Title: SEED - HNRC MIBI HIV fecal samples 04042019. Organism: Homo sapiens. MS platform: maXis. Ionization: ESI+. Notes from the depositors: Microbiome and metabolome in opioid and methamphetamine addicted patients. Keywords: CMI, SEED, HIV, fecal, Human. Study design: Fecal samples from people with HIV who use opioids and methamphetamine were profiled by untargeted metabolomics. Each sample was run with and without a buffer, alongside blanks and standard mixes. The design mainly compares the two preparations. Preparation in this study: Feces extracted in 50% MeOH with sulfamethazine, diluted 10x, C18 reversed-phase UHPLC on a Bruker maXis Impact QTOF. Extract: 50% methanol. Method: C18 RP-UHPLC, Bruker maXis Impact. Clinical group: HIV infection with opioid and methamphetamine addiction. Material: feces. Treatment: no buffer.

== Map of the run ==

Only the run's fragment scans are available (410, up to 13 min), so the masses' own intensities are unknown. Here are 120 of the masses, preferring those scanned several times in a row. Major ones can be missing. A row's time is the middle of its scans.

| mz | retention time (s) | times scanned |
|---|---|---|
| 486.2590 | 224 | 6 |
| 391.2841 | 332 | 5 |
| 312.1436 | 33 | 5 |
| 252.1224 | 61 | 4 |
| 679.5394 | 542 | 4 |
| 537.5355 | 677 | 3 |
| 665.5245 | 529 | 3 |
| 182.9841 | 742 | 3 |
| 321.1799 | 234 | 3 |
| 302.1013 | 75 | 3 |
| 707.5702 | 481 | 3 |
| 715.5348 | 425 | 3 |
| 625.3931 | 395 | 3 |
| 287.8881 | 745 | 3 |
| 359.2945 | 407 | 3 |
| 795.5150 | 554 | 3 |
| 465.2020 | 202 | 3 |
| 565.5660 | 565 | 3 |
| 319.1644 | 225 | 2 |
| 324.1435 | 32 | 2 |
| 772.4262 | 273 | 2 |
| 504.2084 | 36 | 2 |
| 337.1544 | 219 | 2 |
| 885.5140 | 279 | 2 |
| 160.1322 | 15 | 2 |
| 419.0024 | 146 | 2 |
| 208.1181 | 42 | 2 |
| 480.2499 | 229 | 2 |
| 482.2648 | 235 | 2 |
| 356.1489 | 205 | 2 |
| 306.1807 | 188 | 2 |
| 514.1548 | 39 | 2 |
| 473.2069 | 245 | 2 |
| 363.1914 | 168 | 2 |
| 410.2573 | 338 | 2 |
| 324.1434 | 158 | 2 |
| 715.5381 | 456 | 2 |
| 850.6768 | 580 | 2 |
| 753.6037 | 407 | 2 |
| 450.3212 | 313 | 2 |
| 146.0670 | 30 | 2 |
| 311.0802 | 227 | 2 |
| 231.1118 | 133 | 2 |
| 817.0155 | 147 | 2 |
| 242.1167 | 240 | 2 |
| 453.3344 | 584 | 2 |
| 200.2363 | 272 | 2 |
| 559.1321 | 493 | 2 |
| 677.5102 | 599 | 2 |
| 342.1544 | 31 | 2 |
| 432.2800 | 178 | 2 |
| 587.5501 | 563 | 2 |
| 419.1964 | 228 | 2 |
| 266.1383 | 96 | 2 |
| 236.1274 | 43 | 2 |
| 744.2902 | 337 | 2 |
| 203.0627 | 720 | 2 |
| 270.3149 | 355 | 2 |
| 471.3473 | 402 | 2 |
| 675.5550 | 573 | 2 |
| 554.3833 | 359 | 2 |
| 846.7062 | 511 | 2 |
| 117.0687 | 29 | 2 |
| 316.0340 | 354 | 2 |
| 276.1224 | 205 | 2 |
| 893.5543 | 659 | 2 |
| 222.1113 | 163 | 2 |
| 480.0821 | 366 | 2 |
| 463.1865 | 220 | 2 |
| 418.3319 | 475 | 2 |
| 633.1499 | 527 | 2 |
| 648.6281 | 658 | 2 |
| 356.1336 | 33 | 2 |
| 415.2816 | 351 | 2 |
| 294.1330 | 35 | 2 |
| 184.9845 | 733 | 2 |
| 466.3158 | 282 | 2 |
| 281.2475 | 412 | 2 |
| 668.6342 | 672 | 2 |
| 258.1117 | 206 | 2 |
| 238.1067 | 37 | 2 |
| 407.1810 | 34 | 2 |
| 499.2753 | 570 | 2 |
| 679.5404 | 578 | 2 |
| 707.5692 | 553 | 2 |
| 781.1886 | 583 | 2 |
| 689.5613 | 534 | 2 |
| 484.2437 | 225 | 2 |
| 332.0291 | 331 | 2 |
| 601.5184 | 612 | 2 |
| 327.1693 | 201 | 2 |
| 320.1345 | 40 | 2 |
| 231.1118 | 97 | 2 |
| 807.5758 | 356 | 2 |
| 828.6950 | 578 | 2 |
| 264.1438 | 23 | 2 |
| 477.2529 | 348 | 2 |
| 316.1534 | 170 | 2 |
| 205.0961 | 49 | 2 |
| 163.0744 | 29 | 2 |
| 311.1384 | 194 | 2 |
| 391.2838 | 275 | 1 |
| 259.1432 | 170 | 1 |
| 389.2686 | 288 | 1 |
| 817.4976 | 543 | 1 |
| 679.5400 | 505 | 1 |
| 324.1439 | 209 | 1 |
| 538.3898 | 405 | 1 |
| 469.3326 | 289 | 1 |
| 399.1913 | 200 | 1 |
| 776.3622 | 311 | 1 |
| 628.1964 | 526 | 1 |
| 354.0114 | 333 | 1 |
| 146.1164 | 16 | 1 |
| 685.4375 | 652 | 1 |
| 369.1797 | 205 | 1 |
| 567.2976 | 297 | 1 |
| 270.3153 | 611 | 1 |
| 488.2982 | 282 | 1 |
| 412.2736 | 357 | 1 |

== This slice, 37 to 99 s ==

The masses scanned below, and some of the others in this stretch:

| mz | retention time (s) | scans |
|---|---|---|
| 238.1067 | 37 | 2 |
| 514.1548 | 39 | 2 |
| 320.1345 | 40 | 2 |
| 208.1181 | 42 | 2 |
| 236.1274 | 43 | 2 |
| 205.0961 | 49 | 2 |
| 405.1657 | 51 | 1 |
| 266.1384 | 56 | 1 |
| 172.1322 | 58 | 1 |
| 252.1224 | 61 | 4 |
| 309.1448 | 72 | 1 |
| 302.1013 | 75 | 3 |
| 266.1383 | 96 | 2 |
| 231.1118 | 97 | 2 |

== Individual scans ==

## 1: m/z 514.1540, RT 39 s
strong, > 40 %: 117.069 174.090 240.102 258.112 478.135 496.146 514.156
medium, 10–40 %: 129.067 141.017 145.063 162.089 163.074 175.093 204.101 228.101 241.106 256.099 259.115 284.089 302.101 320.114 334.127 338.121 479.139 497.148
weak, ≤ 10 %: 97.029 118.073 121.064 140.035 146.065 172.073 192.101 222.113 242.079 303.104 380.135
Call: Losses from the precursor: C6H8O6 to 338.121. By mass alone: 117.069 C9H9+, 97.029 C5H5O2+.

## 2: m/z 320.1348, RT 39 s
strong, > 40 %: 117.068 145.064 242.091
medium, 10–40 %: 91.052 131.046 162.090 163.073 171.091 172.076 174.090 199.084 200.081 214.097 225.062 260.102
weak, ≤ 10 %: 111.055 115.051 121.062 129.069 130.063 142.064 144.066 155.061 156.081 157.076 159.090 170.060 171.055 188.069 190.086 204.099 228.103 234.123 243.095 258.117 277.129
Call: Tentative formulas, best first: C14H18N5O4+, score 0.36. By mass alone: 156.081 C11H10N+, 111.055 C5H7N2O+.

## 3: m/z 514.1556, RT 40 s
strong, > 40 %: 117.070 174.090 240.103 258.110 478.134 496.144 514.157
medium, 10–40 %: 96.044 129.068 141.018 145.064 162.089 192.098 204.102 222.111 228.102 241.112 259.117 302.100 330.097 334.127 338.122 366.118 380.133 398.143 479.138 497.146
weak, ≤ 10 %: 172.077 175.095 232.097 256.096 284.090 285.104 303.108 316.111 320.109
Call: Losses from the precursor: H2O to 496.144, 2 H2O to 478.134, C6H8O6 to 338.122. By mass alone: 117.070 C9H9+.

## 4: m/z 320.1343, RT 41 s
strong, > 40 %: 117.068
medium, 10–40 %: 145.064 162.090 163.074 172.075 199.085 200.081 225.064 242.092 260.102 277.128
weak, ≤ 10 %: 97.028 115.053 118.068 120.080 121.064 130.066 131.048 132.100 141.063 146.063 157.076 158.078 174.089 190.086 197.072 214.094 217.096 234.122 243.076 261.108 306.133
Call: Losses from the precursor: HNCO to 277.128.

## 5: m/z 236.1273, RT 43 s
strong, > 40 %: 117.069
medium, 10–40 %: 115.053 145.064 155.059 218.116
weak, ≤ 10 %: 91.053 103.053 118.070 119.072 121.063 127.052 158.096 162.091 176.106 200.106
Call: Ion C13H18NO3+, likely [M+H]+ of C13H17NO3; structure open.

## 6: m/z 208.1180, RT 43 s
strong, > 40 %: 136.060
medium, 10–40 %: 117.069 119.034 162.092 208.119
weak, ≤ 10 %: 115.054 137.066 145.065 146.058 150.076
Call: Tentative formulas, best first: C8H18NO5+, score 0.34.

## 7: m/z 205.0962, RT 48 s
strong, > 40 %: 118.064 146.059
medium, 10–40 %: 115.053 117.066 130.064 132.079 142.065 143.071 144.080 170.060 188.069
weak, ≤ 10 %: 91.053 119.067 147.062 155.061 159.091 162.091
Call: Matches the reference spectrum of Tryptophan. Formula C11H12N2O2, ion [M+H]+, structure NC(Cc1c[nH]c2ccccc12)C(=O)O. Stereochemistry is not determined. Class: Indoles and derivatives.

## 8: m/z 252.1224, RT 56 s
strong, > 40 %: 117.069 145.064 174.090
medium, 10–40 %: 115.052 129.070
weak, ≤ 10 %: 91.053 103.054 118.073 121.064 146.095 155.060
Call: Ion C13H18NO4+, likely [M+H]+ of C13H17NO4; structure open.

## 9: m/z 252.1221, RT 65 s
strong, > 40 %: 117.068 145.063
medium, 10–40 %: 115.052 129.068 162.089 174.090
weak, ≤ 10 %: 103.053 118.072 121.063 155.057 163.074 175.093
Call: Ion C13H18NO4+, likely [M+H]+ of C13H17NO4; structure open.

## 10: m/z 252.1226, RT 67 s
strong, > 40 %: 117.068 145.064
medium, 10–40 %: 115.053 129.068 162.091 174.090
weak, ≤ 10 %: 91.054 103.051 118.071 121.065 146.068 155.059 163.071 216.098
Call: Ion C13H18NO4+, likely [M+H]+ of C13H17NO4; structure open.

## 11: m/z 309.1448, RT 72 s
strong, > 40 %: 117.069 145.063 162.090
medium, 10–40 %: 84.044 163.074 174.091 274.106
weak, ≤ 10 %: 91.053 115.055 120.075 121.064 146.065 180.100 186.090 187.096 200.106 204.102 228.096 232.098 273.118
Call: Ion C15H21N2O5+, likely [M+H]+ of C15H20N2O5; structure open.

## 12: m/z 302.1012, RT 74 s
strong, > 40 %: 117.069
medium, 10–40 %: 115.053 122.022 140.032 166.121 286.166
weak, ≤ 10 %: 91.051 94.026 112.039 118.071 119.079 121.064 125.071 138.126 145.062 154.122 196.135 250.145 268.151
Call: Tentative formulas, best first: C16H16NO5+, score 0.87. If right, neutral C16H15NO5, [M+H]+. By mass alone: 115.053 C9H7+, 112.039 C5H6NO2+.

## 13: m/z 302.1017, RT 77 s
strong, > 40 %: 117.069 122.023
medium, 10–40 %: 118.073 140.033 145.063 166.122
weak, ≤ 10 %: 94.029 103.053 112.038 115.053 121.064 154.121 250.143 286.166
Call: Tentative formulas, best first: C16H16NO5+, score 0.74. If right, neutral C16H15NO5, [M+H]+.

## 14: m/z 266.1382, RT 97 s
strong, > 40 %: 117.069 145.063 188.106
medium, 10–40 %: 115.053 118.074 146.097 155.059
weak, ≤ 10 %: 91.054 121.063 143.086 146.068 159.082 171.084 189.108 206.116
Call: Ion formula C14H20NO4+; adduct and structure open.

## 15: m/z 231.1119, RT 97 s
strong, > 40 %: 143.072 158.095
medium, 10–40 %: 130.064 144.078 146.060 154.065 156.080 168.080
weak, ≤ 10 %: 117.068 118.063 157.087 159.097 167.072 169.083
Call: [M+H]+, C13H14N2O2, CC1NC(C(=O)O)Cc2c1[nH]c1ccccc21, Tetrahydroharman-3-carboxylic acid [level 2]. Class: Harmala alkaloids.

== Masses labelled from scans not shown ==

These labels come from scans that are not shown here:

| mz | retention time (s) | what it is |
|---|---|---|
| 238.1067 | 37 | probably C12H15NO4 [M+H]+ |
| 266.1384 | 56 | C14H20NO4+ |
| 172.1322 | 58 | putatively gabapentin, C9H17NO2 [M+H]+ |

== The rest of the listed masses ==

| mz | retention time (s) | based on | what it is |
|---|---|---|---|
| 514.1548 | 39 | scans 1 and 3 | unknown |
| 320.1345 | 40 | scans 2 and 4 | unknown |
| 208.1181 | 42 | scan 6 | unknown |
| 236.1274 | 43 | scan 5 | probably C13H17NO3 [M+H]+ |
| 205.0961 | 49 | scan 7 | putatively Tryptophan, C11H12N2O2 [M+H]+ |
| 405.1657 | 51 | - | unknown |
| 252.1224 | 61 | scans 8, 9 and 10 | probably C13H17NO4 [M+H]+ |
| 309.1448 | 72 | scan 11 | probably C15H20N2O5 [M+H]+ |
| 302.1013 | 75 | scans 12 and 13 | unknown |
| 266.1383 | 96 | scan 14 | C14H20NO4+ |
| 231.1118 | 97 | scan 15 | putatively Tetrahydroharman-3-carboxylic acid, C13H14N2O2 [M+H]+ |